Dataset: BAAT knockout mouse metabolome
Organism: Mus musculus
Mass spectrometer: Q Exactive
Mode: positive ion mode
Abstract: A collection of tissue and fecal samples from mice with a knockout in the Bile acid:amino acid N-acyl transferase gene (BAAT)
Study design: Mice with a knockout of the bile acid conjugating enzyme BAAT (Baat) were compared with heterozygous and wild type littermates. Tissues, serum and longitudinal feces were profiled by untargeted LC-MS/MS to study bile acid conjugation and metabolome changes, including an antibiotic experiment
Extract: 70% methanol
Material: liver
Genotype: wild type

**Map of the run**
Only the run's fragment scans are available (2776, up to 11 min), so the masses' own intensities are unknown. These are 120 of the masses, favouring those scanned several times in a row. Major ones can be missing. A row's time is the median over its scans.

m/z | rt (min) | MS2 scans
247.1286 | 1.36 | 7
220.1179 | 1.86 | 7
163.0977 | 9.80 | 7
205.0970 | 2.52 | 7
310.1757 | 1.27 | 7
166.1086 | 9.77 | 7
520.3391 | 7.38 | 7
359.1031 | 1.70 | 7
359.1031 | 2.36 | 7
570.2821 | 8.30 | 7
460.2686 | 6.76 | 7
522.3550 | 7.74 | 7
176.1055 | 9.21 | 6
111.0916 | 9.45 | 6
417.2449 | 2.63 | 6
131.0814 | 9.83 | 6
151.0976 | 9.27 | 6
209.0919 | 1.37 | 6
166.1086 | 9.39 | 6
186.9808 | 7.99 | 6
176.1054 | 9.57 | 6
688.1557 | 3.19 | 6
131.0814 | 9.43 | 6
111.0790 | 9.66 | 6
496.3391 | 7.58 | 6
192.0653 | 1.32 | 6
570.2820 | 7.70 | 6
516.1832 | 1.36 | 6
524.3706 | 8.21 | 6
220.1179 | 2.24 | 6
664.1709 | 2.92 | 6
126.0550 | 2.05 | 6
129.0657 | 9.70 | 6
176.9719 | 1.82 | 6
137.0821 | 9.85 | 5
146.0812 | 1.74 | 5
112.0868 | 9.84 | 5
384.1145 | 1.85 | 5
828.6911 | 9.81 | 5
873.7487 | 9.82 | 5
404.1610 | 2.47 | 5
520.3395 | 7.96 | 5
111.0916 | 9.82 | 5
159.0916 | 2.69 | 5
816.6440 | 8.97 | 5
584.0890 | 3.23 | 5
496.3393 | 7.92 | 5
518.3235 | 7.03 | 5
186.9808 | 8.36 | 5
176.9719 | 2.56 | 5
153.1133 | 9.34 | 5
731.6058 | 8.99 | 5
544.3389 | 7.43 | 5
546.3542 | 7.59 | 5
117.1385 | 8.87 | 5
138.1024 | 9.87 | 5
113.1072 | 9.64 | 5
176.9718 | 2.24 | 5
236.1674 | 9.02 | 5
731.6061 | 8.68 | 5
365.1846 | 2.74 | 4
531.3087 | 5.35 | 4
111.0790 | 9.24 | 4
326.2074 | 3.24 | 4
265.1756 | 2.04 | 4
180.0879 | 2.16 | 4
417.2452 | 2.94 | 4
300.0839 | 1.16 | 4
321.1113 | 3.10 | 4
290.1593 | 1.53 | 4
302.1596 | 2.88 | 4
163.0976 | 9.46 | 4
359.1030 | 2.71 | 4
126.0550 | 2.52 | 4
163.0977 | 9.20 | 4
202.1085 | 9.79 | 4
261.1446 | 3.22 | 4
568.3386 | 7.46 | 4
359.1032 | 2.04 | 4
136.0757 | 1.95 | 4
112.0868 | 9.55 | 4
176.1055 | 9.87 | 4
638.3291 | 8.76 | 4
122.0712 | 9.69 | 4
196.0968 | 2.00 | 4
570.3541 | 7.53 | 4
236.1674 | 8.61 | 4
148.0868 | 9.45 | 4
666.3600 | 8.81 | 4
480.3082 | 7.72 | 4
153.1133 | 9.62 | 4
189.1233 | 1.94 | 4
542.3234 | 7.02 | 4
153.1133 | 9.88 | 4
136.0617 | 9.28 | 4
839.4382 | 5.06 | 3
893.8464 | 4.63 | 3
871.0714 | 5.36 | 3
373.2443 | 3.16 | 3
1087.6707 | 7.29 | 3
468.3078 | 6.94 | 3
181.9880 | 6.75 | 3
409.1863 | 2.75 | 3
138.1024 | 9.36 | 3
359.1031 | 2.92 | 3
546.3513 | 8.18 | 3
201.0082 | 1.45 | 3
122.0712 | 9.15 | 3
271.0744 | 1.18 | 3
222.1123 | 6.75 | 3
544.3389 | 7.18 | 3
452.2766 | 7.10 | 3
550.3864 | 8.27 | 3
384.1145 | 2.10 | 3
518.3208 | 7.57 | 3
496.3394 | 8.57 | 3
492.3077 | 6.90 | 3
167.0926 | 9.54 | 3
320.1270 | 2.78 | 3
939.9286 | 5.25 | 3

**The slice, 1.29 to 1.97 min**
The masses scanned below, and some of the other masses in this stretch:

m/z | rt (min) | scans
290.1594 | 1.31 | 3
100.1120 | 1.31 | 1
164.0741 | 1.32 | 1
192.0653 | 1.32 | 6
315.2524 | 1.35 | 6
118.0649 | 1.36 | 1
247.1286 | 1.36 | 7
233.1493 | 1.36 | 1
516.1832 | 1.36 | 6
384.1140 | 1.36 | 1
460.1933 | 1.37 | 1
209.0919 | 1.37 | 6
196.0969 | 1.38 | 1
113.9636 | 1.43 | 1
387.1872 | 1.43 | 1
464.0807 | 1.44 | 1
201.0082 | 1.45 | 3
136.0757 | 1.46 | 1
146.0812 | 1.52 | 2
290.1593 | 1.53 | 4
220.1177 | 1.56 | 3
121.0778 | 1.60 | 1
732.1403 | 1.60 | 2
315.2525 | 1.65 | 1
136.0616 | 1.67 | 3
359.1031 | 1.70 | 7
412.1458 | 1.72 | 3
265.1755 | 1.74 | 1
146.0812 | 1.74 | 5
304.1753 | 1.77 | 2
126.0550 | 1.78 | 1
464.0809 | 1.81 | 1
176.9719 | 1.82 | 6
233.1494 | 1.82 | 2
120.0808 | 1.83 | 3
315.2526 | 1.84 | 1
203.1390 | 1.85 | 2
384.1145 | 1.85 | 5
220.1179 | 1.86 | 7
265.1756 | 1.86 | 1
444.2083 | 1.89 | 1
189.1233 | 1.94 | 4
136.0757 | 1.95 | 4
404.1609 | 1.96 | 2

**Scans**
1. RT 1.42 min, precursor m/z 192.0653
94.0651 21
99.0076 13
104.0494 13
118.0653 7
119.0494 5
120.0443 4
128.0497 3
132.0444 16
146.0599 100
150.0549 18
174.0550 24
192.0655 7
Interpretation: The ion is C10H10NO3+.
Fragment ions: m/z 94.0651 C6H8N+ loss of C4H2O3; m/z 99.0076 C4H3O3+ loss of C6H7N; m/z 104.0494 C7H6N+ loss of C3H4O3; m/z 118.0653 C8H8N+ loss of C2H2O3; m/z 119.0494 C8H7O+ loss of C2H3NO2; m/z 132.0444 C8H6NO+ loss of C2H4O2; m/z 146.0599 C9H8NO+ loss of CH2O2; m/z 150.0549 C8H8NO2+ loss of C2H2O; m/z 174.0550 C10H8NO2+ loss of H2O; m/z 192.0655 precursor

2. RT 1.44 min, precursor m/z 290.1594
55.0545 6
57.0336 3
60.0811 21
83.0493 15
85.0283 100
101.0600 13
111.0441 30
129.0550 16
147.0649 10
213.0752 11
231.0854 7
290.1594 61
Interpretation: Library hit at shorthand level: CAR 6:1;O2 | C13H23NO6 | [M+H]+.
Fragment ions: m/z 55.0545 C4H7+; m/z 57.0336 C3H5O+; m/z 60.0811 C3H10N+; m/z 83.0493 C5H7O+; m/z 85.0283 C4H5O2+; m/z 101.0600 C5H9O2+; m/z 111.0441 C6H7O2+; m/z 129.0550 C6H9O3+; m/z 213.0752 C10H13O5+; m/z 231.0854 C10H15O6+ loss of C3H9N; m/z 290.1594 precursor

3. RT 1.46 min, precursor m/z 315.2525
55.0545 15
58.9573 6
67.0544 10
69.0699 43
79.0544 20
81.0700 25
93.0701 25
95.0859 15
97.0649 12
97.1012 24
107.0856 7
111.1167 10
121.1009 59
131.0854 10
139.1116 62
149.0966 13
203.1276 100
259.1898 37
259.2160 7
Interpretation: [M+H]+ of Dibutyl sebacate (C18H34O4); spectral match. C(CCCCC(=O)OCCCC)CCCC(=O)OCCCC Regioisomers cannot be ruled out by MS2.
Fragment ions: m/z 55.0545 C4H7+; m/z 67.0544 C5H7+; m/z 69.0699 C5H9+; m/z 79.0544 C6H7+; m/z 81.0700 C6H9+; m/z 93.0701 C7H9+; m/z 95.0859 C7H11+; m/z 97.0649 C6H9O+; m/z 97.1012 C7H13+; m/z 107.0856 C8H11+; m/z 111.1167 C8H15+; m/z 121.1009 C9H13+; m/z 131.0854 C10H11+; m/z 139.1116 C9H15O+; m/z 149.0966 C10H13O+; m/z 203.1276 C10H19O4+; m/z 259.1898 C14H27O4+ from *OC(=O)CCCCCCCCC(=O)OCCCC

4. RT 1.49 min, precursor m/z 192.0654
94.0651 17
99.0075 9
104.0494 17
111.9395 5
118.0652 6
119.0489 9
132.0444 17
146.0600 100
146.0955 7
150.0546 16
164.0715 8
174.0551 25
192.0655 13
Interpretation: The ion is C10H10NO3+.
Fragment ions: m/z 94.0651 C6H8N+ loss of C4H2O3; m/z 99.0075 C4H3O3+ loss of C6H7N; m/z 104.0494 C7H6N+ loss of C3H4O3; m/z 118.0652 C8H8N+ loss of C2H2O3; m/z 119.0489 C8H7O+ loss of C2H3NO2; m/z 132.0444 C8H6NO+ loss of C2H4O2; m/z 146.0600 C9H8NO+ loss of CH2O2; m/z 150.0546 C8H8NO2+ loss of C2H2O; m/z 174.0551 C10H8NO2+ loss of H2O; m/z 192.0655 precursor

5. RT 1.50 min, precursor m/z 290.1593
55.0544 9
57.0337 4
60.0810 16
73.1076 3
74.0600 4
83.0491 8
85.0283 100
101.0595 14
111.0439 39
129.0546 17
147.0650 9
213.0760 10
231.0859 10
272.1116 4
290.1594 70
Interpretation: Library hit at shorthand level: CAR 6:1;O2 | C13H23NO6 | [M+H]+.
Fragment ions: m/z 55.0544 C4H7+; m/z 57.0337 C3H5O+; m/z 60.0810 C3H10N+; m/z 83.0491 C5H7O+; m/z 85.0283 C4H5O2+; m/z 101.0595 C5H9O2+; m/z 111.0439 C6H7O2+; m/z 129.0546 C6H9O3+; m/z 213.0760 C10H13O5+; m/z 231.0859 C10H15O6+ loss of C3H9N; m/z 290.1594 precursor

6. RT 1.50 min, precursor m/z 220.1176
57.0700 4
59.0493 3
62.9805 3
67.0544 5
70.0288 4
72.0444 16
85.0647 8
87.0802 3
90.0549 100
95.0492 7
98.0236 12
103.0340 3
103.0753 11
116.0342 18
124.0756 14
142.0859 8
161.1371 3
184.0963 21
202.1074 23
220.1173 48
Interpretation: Neutral formula C9H17NO5 ([M+H]+); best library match pantothenic acid, SMILES CC(C)(CO)C(O)C(=O)NCCC(=O)O. A positional isomer or stereoisomer could give the same spectrum.
Fragment ions: m/z 57.0700 C4H9+; m/z 59.0493 C3H7O+; m/z 67.0544 C5H7+; m/z 70.0288 C3H4NO+; m/z 72.0444 C3H6NO+; m/z 85.0647 C5H9O+; m/z 87.0802 C5H11O+; m/z 90.0549 C3H8NO2+; m/z 95.0492 C6H7O+; m/z 98.0236 C4H4NO2+; m/z 103.0753 C5H11O2+ from *C(O)C(C)(C)CO; m/z 116.0342 C4H6NO3+ from *C(=O)NCCC(=O)O; m/z 124.0756 C7H10NO+; m/z 142.0859 C7H12NO2+ loss of C2H6O3; m/z 184.0963 C9H14NO3+ loss of 2 H2O; m/z 202.1074 C9H16NO4+ loss of H2O; m/z 220.1173 precursor

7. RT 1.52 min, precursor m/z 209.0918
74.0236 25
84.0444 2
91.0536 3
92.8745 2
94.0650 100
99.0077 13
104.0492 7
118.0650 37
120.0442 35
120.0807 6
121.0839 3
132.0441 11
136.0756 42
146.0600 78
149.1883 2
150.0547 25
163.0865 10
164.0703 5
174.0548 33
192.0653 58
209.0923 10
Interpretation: [M+H]+, C10H12N2O3, Nc1ccccc1C(=O)CC(N)C(=O)O, Kynurenine [level 2] Regioisomers cannot be ruled out by MS2.
Fragment ions: m/z 74.0236 C2H4NO2+; m/z 94.0650 C6H8N+ from *c1ccccc1N; m/z 99.0077 C4H3O3+; m/z 104.0492 C7H6N+; m/z 118.0650 C8H8N+ loss of C2H5NO3; m/z 120.0442 C7H6NO+ from *C(=O)c1ccccc1N; m/z 132.0441 C8H6NO+ loss of C2H7NO2; m/z 146.0600 C9H8NO+ loss of CH5NO2; m/z 150.0547 C8H8NO2+ loss of C2H5NO; m/z 163.0865 C9H11N2O+ loss of CH2O2; m/z 164.0703 C9H10NO2+ loss of CH3NO; m/z 174.0548 C10H8NO2+ loss of H2O + NH3; m/z 192.0653 C10H10NO3+ loss of NH3; m/z 209.0923 precursor

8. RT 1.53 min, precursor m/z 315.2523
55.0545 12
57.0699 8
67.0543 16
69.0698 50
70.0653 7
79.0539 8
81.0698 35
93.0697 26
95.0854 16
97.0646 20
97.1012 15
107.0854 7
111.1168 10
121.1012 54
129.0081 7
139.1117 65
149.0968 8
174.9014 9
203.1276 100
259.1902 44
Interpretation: C18H34O4, seen as [M+H]+. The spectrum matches Dibutyl sebacate, O(CCCC)C(=O)CCCCCCCCC(=O)OCCCC (MSI level 2). A positional isomer or stereoisomer could give the same spectrum.
Fragment ions: m/z 55.0545 C4H7+; m/z 57.0699 C4H9+ from *CCCC; m/z 67.0543 C5H7+; m/z 69.0698 C5H9+; m/z 79.0539 C6H7+; m/z 81.0698 C6H9+; m/z 93.0697 C7H9+; m/z 95.0854 C7H11+; m/z 97.0646 C6H9O+; m/z 97.1012 C7H13+; m/z 107.0854 C8H11+; m/z 111.1168 C8H15+; m/z 121.1012 C9H13+; m/z 139.1117 C9H15O+; m/z 149.0968 C10H13O+; m/z 203.1276 C10H19O4+; m/z 259.1902 C14H27O4+ from *OC(=O)CCCCCCCCC(=O)OCCCC

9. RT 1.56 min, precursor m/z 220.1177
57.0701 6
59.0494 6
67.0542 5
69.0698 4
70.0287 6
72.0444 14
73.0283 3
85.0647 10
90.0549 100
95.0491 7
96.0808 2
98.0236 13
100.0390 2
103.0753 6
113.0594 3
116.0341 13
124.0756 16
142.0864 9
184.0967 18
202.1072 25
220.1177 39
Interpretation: C9H17NO5, seen as [M+H]+. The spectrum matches pantothenic acid, C(CC(=O)O)NC(=O)C(O)C(C)(C)CO (MSI level 2). Isomers are not excluded.
Fragment ions: m/z 57.0701 C4H9+; m/z 59.0494 C3H7O+; m/z 67.0542 C5H7+; m/z 69.0698 C5H9+; m/z 70.0287 C3H4NO+; m/z 72.0444 C3H6NO+; m/z 73.0283 C3H5O2+; m/z 85.0647 C5H9O+; m/z 90.0549 C3H8NO2+; m/z 95.0491 C6H7O+; m/z 96.0808 C6H10N+; m/z 98.0236 C4H4NO2+; m/z 100.0390 C4H6NO2+; m/z 103.0753 C5H11O2+ from *C(O)C(C)(C)CO; m/z 113.0594 C6H9O2+; m/z 116.0341 C4H6NO3+ from *C(=O)NCCC(=O)O; m/z 124.0756 C7H10NO+; m/z 142.0864 C7H12NO2+ loss of C2H6O3; m/z 184.0967 C9H14NO3+ loss of 2 H2O; m/z 202.1072 C9H16NO4+ loss of H2O; m/z 220.1177 precursor

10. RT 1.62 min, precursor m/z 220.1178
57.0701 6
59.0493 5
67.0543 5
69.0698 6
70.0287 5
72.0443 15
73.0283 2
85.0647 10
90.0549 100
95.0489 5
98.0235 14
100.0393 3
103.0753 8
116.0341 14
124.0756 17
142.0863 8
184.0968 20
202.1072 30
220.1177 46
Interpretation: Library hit: pantothenic acid; C9H17NO5; [M+H]+; CC(C)(CO)C(O)C(=O)NCCC(=O)O.
Fragment ions: m/z 57.0701 C4H9+; m/z 59.0493 C3H7O+; m/z 67.0543 C5H7+; m/z 69.0698 C5H9+; m/z 70.0287 C3H4NO+; m/z 72.0443 C3H6NO+; m/z 73.0283 C3H5O2+; m/z 85.0647 C5H9O+; m/z 90.0549 C3H8NO2+; m/z 95.0489 C6H7O+; m/z 98.0235 C4H4NO2+; m/z 100.0393 C4H6NO2+; m/z 103.0753 C5H11O2+ from *C(O)C(C)(C)CO; m/z 116.0341 C4H6NO3+ from *C(=O)NCCC(=O)O; m/z 124.0756 C7H10NO+; m/z 142.0863 C7H12NO2+ loss of C2H6O3; m/z 184.0968 C9H14NO3+ loss of 2 H2O; m/z 202.1072 C9H16NO4+ loss of H2O; m/z 220.1177 precursor

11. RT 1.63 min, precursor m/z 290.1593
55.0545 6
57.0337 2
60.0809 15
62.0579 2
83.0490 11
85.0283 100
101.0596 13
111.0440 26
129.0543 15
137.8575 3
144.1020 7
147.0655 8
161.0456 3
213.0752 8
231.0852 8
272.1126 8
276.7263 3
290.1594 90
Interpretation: Lipid CAR 6:1;O2 (C13H23NO6, [M+H]+), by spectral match.
Fragment ions: m/z 55.0545 C4H7+; m/z 57.0337 C3H5O+; m/z 60.0809 C3H10N+; m/z 83.0490 C5H7O+; m/z 85.0283 C4H5O2+; m/z 101.0596 C5H9O2+; m/z 111.0440 C6H7O2+; m/z 129.0543 C6H9O3+; m/z 144.1020 C7H14NO2+; m/z 213.0752 C10H13O5+; m/z 231.0852 C10H15O6+ loss of C3H9N; m/z 290.1594 precursor

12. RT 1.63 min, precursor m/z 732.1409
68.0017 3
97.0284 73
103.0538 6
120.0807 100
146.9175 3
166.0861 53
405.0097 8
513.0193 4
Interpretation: Formula only (level 4): C22H38NO22PS, [M+H]+.
Fragment ions: m/z 97.0284 C5H5O2+; m/z 103.0538 C8H7+; m/z 166.0861 C9H12NO2+; m/z 405.0097 C7H18O15PS+

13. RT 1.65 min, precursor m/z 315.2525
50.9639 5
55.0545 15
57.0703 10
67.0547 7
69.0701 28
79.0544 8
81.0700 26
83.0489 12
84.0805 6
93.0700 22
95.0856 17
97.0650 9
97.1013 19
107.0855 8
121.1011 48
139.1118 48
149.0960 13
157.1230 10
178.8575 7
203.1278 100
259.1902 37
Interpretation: Neutral formula C18H34O4 ([M+H]+); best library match Dibutyl sebacate, SMILES CCCCOC(=O)CCCCCCCCC(=O)OCCCC.
Fragment ions: m/z 55.0545 C4H7+; m/z 57.0703 C4H9+ from *CCCC; m/z 67.0547 C5H7+; m/z 69.0701 C5H9+; m/z 79.0544 C6H7+; m/z 81.0700 C6H9+; m/z 83.0489 C5H7O+; m/z 93.0700 C7H9+; m/z 95.0856 C7H11+; m/z 97.0650 C6H9O+; m/z 97.1013 C7H13+; m/z 107.0855 C8H11+; m/z 121.1011 C9H13+; m/z 139.1118 C9H15O+; m/z 149.0960 C10H13O+; m/z 157.1230 C9H17O2+ from *CCCCC(=O)OCCCC; m/z 203.1278 C10H19O4+; m/z 259.1902 C14H27O4+ from *OC(=O)CCCCCCCCC(=O)OCCCC

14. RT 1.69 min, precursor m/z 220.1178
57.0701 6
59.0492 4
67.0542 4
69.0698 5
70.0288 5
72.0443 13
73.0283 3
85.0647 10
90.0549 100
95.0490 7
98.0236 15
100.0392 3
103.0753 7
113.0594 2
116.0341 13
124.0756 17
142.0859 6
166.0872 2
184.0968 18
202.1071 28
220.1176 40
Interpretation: Putatively pantothenic acid (C9H17NO5, [M+H]+): CC(C)(CO)C(O)C(=O)NCCC(=O)O.
Fragment ions: m/z 57.0701 C4H9+; m/z 59.0492 C3H7O+; m/z 67.0542 C5H7+; m/z 69.0698 C5H9+; m/z 70.0288 C3H4NO+; m/z 72.0443 C3H6NO+; m/z 73.0283 C3H5O2+; m/z 85.0647 C5H9O+; m/z 90.0549 C3H8NO2+; m/z 95.0490 C6H7O+; m/z 98.0236 C4H4NO2+; m/z 100.0392 C4H6NO2+; m/z 103.0753 C5H11O2+ from *C(O)C(C)(C)CO; m/z 113.0594 C6H9O2+; m/z 116.0341 C4H6NO3+ from *C(=O)NCCC(=O)O; m/z 124.0756 C7H10NO+; m/z 142.0859 C7H12NO2+ loss of C2H6O3; m/z 184.0968 C9H14NO3+ loss of 2 H2O; m/z 202.1071 C9H16NO4+ loss of H2O; m/z 220.1176 precursor

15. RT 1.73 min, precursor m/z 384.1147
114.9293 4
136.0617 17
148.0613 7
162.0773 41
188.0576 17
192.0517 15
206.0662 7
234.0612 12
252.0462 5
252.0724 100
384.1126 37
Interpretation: [M+H]+ of S-N6-succinyladenosine (C14H17N5O8); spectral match. O=C(O)CC(Nc1ncnc2c1ncn2C1OC(CO)C(O)C1O)C(=O)O.
Fragment ions: m/z 136.0617 C5H6N5+ protonated adenine; m/z 148.0613 C6H6N5+; m/z 162.0773 C7H8N5+; m/z 188.0576 C10H8N2O2+•; m/z 192.0517 C7H6N5O2+; m/z 252.0724 C9H10N5O4+ from *n1cnc2c(NC(CC(=O)O)C(=O)O)ncnc21; m/z 384.1126 precursor

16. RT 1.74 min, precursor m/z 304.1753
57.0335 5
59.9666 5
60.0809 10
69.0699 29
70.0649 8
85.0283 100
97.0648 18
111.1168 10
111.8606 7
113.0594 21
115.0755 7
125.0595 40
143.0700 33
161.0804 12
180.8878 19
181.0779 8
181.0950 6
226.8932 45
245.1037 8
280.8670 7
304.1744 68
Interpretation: Level 3: CAR 7:1;O2 | C14H25NO6 | [M+H]+.
Fragment ions: m/z 57.0335 C3H5O+; m/z 60.0809 C3H10N+; m/z 69.0699 C5H9+; m/z 70.0649 C4H8N+; m/z 85.0283 C4H5O2+; m/z 97.0648 C6H9O+; m/z 111.1168 C8H15+; m/z 113.0594 C6H9O2+; m/z 115.0755 C6H11O2+; m/z 125.0595 C7H9O2+; m/z 143.0700 C7H11O3+; m/z 161.0804 C7H13O4+; m/z 304.1744 precursor

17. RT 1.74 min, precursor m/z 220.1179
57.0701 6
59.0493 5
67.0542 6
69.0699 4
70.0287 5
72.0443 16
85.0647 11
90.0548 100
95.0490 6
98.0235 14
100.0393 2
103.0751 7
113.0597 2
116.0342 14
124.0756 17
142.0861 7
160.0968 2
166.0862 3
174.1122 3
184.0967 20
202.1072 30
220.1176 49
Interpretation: Neutral formula C9H17NO5 ([M+H]+); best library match pantothenic acid, SMILES CC(C)(CO)C(O)C(=O)NCCC(=O)O.
Fragment ions: m/z 57.0701 C4H9+; m/z 59.0493 C3H7O+; m/z 67.0542 C5H7+; m/z 69.0699 C5H9+; m/z 70.0287 C3H4NO+; m/z 72.0443 C3H6NO+; m/z 85.0647 C5H9O+; m/z 90.0548 C3H8NO2+; m/z 95.0490 C6H7O+; m/z 98.0235 C4H4NO2+; m/z 100.0393 C4H6NO2+; m/z 103.0751 C5H11O2+ from *C(O)C(C)(C)CO; m/z 113.0597 C6H9O2+; m/z 116.0342 C4H6NO3+ from *C(=O)NCCC(=O)O; m/z 124.0756 C7H10NO+; m/z 142.0861 C7H12NO2+ loss of C2H6O3; m/z 160.0968 C7H14NO3+ from *CNC(=O)C(O)C(C)(C)CO; m/z 166.0862 C9H12NO2+ loss of 3 H2O; m/z 174.1122 C8H16NO3+ loss of CH2O2; m/z 184.0967 C9H14NO3+ loss of 2 H2O; m/z 202.1072 C9H16NO4+ loss of H2O; m/z 220.1176 precursor

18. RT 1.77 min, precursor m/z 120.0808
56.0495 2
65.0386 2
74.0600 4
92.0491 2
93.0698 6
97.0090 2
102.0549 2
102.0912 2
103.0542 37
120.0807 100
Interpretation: The ion is C8H10N+.
Fragment ions: m/z 56.0495 C3H6N+ loss of C5H4; m/z 65.0386 C5H5+ loss of C3H5N; m/z 92.0491 C6H6N+ loss of C2H4; m/z 93.0698 C7H9+ loss of HCN; m/z 103.0542 C8H7+ loss of NH3

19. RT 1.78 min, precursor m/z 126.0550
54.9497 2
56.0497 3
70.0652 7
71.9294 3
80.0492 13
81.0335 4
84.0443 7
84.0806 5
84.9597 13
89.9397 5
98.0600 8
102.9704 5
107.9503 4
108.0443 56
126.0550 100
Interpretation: The ion is C6H8NO2+.
Fragment ions: m/z 56.0497 C3H6N+ loss of C3H2O2; m/z 70.0652 C4H8N+ loss of C2O2; m/z 80.0492 C5H6N+ loss of CH2O2; m/z 81.0335 C5H5O+ loss of CH3NO; m/z 84.0443 C4H6NO+ loss of C2H2O; m/z 98.0600 C5H8NO+ loss of CO; m/z 108.0443 C6H6NO+ loss of H2O; m/z 126.0550 precursor

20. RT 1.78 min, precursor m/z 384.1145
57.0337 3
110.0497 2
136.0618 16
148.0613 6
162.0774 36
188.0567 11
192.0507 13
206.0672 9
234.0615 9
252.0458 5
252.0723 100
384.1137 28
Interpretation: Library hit: S-N6-succinyladenosine; C14H17N5O8; [M+H]+; O=C(O)CC(Nc1ncnc2c1ncn2C1OC(CO)C(O)C1O)C(=O)O.
Fragment ions: m/z 136.0618 C5H6N5+ protonated adenine; m/z 148.0613 C6H6N5+; m/z 162.0774 C7H8N5+; m/z 188.0567 C8H6N5O+; m/z 206.0672 C8H8N5O2+; m/z 252.0723 C9H10N5O4+ from *n1cnc2c(NC(CC(=O)O)C(=O)O)ncnc21; m/z 384.1137 precursor

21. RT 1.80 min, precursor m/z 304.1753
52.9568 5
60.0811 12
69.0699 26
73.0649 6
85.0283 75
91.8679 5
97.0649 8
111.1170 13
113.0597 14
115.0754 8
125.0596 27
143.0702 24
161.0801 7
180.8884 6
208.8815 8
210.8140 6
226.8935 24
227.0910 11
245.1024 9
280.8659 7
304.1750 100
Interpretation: CAR 7:1;O2, C14H25NO6, [M+H]+; acylcarnitine by its class-specific fragments. Only the carbons, unsaturation and extra oxygens of the chain are known.
Fragment ions: m/z 60.0811 C3H10N+; m/z 69.0699 C5H9+; m/z 73.0649 C4H9O+; m/z 85.0283 C4H5O2+; m/z 97.0649 C6H9O+; m/z 111.1170 C8H15+; m/z 113.0597 C6H9O2+; m/z 115.0754 C6H11O2+; m/z 125.0596 C7H9O2+; m/z 143.0702 C7H11O3+; m/z 161.0801 C7H13O4+; m/z 227.0910 C11H15O5+; m/z 245.1024 C11H17O6+ loss of C3H9N; m/z 304.1750 precursor

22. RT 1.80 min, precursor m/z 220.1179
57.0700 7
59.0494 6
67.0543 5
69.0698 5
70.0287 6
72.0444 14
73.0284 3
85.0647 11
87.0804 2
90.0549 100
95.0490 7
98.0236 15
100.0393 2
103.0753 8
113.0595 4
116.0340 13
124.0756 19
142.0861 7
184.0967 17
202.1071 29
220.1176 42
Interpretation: pantothenic acid, C9H17NO5, [M+H]+, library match (level 2). SMILES C(CNC(=O)C(O)C(C)(C)CO)C(=O)O.
Fragment ions: m/z 57.0700 C4H9+; m/z 59.0494 C3H7O+; m/z 67.0543 C5H7+; m/z 69.0698 C5H9+; m/z 70.0287 C3H4NO+; m/z 72.0444 C3H6NO+; m/z 73.0284 C3H5O2+; m/z 85.0647 C5H9O+; m/z 87.0804 C5H11O+; m/z 90.0549 C3H8NO2+; m/z 95.0490 C6H7O+; m/z 98.0236 C4H4NO2+; m/z 100.0393 C4H6NO2+; m/z 103.0753 C5H11O2+ from *C(O)C(C)(C)CO; m/z 113.0595 C6H9O2+; m/z 116.0340 C4H6NO3+ from *C(=O)NCCC(=O)O; m/z 124.0756 C7H10NO+; m/z 142.0861 C7H12NO2+ loss of C2H6O3; m/z 184.0967 C9H14NO3+ loss of 2 H2O; m/z 202.1071 C9H16NO4+ loss of H2O; m/z 220.1176 precursor

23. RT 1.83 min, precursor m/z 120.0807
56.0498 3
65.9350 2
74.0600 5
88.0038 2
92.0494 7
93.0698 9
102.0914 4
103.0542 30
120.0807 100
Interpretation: The ion is C8H10N+.
Fragment ions: m/z 56.0498 C3H6N+ loss of C5H4; m/z 92.0494 C6H6N+ loss of C2H4; m/z 93.0698 C7H9+ loss of HCN; m/z 103.0542 C8H7+ loss of NH3

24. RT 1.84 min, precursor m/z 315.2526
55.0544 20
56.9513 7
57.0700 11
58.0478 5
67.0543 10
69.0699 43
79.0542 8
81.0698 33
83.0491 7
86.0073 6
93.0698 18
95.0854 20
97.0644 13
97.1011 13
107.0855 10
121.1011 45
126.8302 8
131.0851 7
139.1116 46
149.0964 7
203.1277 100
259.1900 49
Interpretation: Dibutyl sebacate, C18H34O4, [M+H]+, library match (level 2). SMILES CCCCOC(=O)CCCCCCCCC(=O)OCCCC.
Fragment ions: m/z 55.0544 C4H7+; m/z 57.0700 C4H9+ from *CCCC; m/z 67.0543 C5H7+; m/z 69.0699 C5H9+; m/z 79.0542 C6H7+; m/z 81.0698 C6H9+; m/z 83.0491 C5H7O+; m/z 93.0698 C7H9+; m/z 95.0854 C7H11+; m/z 97.0644 C6H9O+; m/z 97.1011 C7H13+; m/z 107.0855 C8H11+; m/z 121.1011 C9H13+; m/z 131.0851 C10H11+; m/z 139.1116 C9H15O+; m/z 149.0964 C10H13O+; m/z 203.1277 C10H19O4+; m/z 259.1900 C14H27O4+ from *OC(=O)CCCCCCCCC(=O)OCCCC

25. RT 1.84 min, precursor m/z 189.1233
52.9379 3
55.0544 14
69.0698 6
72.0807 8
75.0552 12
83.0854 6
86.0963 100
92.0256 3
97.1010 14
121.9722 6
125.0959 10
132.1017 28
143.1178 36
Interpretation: C8H17N2O3+; most likely C8H16N2O3 as [M+H]+. No structure assigned.
Fragment ions: m/z 55.0544 C4H7+; m/z 69.0698 C5H9+; m/z 72.0807 C4H10N+; m/z 75.0552 C2H7N2O+; m/z 83.0854 C6H11+; m/z 86.0963 C5H12N+; m/z 97.1010 C7H13+ loss of CH4N2O3; m/z 132.1017 C6H14NO2+ loss of C2H3NO; m/z 143.1178 C7H15N2O+ loss of CH2O2
Structure candidates for C8H16N2O3 [M+H]+, most likely first: Gly-Ile, CCC(C)C(NC(=O)CN)C(=O)O 15%; Gly-Leu, CC(C)CC(NC(=O)CN)C(=O)O 12%; none of these 73%

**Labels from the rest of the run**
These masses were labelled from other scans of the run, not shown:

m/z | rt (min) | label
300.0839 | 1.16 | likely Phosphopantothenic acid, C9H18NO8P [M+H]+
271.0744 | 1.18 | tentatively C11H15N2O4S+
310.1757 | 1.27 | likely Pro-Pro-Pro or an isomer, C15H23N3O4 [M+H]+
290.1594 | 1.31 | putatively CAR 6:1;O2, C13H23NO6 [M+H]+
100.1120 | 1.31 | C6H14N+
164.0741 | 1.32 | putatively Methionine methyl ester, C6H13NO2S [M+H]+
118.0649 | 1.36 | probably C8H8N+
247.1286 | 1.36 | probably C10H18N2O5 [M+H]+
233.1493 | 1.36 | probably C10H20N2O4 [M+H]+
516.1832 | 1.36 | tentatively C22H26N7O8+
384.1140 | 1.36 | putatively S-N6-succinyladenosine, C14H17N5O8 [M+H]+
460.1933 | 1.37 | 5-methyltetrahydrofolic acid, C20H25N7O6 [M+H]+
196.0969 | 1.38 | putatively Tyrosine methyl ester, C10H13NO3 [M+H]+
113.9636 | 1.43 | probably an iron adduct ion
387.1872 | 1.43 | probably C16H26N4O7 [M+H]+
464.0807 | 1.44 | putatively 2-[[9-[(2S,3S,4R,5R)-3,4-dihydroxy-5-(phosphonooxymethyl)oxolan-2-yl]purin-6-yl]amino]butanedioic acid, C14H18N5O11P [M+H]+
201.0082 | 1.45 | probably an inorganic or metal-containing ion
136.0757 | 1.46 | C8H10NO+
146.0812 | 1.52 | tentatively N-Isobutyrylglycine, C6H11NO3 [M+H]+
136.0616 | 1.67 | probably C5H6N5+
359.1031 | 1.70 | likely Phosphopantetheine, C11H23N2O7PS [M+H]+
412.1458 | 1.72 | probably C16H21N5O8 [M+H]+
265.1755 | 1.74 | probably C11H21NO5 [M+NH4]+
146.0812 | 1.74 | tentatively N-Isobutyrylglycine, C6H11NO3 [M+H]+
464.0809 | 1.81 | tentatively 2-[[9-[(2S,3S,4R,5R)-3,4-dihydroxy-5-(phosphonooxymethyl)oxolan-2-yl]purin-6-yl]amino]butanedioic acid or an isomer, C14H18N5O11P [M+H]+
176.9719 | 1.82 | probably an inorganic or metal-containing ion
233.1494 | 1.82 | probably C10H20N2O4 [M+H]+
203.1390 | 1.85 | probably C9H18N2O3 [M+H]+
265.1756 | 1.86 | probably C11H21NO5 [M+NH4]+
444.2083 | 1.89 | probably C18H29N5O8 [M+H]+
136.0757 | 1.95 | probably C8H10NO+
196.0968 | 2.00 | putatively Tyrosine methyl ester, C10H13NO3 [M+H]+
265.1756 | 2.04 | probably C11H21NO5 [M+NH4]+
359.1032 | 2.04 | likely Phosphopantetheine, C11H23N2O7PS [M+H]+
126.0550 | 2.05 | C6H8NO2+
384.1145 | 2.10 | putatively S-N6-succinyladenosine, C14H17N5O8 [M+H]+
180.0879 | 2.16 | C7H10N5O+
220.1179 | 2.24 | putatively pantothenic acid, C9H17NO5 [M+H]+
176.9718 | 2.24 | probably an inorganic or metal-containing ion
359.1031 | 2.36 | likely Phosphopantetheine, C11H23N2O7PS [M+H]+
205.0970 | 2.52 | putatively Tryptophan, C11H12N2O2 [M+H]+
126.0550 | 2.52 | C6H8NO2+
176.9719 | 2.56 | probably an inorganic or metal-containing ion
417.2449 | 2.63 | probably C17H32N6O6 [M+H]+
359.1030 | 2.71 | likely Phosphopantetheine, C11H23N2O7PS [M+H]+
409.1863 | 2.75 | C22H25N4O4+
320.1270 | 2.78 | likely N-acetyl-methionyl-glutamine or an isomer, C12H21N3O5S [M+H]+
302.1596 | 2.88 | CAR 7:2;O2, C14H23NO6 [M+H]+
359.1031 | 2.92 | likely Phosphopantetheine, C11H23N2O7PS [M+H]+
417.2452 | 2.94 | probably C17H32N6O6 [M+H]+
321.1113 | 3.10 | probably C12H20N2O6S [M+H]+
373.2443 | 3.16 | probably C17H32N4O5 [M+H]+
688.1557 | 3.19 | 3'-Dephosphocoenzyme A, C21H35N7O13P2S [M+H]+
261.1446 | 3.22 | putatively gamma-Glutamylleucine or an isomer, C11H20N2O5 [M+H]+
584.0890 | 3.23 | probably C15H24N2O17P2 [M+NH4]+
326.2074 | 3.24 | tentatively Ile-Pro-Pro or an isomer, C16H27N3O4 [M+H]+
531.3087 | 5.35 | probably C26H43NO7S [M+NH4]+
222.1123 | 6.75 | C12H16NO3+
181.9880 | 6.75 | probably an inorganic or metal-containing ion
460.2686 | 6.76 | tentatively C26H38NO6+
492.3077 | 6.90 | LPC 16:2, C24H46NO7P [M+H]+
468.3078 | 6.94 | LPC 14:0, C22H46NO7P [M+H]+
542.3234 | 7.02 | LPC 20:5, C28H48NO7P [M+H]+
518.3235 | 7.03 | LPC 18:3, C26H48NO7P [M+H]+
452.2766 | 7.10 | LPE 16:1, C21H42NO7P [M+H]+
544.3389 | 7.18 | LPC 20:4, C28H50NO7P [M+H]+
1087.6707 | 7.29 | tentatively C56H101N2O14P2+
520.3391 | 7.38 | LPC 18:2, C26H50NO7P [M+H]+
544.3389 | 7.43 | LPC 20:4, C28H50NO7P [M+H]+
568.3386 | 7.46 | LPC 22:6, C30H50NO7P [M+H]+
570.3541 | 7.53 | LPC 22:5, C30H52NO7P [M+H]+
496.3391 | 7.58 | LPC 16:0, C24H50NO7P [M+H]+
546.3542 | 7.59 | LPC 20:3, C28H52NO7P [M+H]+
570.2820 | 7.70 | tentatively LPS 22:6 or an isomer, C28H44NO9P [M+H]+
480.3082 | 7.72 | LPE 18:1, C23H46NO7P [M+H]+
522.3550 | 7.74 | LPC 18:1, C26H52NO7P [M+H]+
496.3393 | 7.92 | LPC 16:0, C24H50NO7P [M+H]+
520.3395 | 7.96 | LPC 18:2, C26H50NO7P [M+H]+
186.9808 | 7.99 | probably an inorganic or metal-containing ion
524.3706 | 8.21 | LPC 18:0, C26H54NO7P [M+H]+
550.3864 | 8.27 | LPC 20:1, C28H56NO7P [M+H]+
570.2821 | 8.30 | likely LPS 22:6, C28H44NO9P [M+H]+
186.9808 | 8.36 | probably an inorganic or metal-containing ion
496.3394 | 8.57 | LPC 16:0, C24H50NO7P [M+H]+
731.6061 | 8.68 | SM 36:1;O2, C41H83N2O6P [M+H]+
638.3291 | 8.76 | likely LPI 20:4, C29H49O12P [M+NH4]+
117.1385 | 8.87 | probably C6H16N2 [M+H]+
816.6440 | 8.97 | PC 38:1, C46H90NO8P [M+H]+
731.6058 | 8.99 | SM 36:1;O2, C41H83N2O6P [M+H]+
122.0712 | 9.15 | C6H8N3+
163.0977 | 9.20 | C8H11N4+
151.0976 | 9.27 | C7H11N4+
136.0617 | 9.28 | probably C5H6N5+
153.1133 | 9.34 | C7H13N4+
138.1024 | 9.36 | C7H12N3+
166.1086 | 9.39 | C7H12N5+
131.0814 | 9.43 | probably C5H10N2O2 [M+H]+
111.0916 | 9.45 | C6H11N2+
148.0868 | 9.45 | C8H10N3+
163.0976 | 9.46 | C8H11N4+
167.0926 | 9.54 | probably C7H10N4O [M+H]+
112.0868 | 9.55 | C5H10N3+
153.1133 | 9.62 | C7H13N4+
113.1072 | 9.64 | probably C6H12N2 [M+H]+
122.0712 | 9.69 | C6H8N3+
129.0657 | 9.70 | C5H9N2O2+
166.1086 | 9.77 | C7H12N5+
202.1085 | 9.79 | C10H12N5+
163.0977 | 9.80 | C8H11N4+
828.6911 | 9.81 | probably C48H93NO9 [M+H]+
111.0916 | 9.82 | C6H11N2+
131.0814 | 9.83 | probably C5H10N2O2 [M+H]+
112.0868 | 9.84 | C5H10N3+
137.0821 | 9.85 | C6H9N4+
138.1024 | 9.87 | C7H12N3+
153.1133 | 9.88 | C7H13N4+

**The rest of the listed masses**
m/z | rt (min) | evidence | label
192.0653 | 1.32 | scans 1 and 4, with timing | probably [M+H-NH3]+ of the molecule that gives 209.0919 (putatively Kynurenine)
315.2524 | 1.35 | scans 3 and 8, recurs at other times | putatively Dibutyl sebacate, C18H34O4 [M+H]+, usually a lab contaminant (perhaps background, or a peak's tail)
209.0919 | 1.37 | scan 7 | putatively Kynurenine, C10H12N2O3 [M+H]+
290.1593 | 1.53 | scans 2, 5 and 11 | putatively CAR 6:1;O2, C13H23NO6 [M+H]+
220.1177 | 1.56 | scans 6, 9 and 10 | putatively pantothenic acid, C9H17NO5 [M+H]+
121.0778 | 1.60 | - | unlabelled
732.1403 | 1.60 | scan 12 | probably C22H38NO22PS [M+H]+
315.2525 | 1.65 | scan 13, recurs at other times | putatively Dibutyl sebacate, C18H34O4 [M+H]+, usually a lab contaminant (perhaps background, or a peak's tail)
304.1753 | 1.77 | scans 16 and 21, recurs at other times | CAR 7:1;O2, C14H25NO6 [M+H]+ (perhaps background, or a peak's tail)
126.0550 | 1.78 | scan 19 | C6H8NO2+
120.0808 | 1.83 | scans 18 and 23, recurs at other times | C8H10N+ (perhaps background, or a peak's tail)
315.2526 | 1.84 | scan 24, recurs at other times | putatively Dibutyl sebacate, C18H34O4 [M+H]+, usually a lab contaminant (perhaps background, or a peak's tail)
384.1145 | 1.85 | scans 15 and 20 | putatively S-N6-succinyladenosine, C14H17N5O8 [M+H]+
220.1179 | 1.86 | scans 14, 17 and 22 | putatively pantothenic acid, C9H17NO5 [M+H]+
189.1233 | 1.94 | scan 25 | probably C8H16N2O3 [M+H]+
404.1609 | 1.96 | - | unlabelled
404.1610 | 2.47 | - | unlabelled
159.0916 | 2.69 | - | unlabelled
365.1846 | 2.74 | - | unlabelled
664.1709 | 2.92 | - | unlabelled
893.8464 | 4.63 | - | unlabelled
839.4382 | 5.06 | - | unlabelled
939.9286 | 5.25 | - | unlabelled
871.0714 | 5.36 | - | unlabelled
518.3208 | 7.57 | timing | probably [M+Na]+ of the molecule that gives 496.3391 (LPC 16:0)
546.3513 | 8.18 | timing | probably [M+Na]+ of the molecule that gives 524.3706 (LPC 18:0)
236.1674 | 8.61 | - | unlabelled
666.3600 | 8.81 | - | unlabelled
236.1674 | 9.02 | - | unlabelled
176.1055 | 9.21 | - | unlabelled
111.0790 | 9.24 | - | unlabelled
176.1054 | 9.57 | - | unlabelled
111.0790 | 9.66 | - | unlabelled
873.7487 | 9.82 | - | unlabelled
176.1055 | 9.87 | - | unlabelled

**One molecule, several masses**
- At 1.37 min, 2 masses probably come from one molecule, putatively Kynurenine (C10H12N2O3): 209.0919 [M+H]+ and 192.0653 [M+H-NH3]+.
- At 7.58 min, 2 masses probably come from one molecule, LPC 16:0 (C24H50NO7P): 496.3391 [M+H]+ and 518.3208 [M+Na]+.
- At 8.21 min, 2 masses probably come from one molecule, LPC 18:0 (C26H54NO7P): 524.3706 [M+H]+ and 546.3513 [M+Na]+.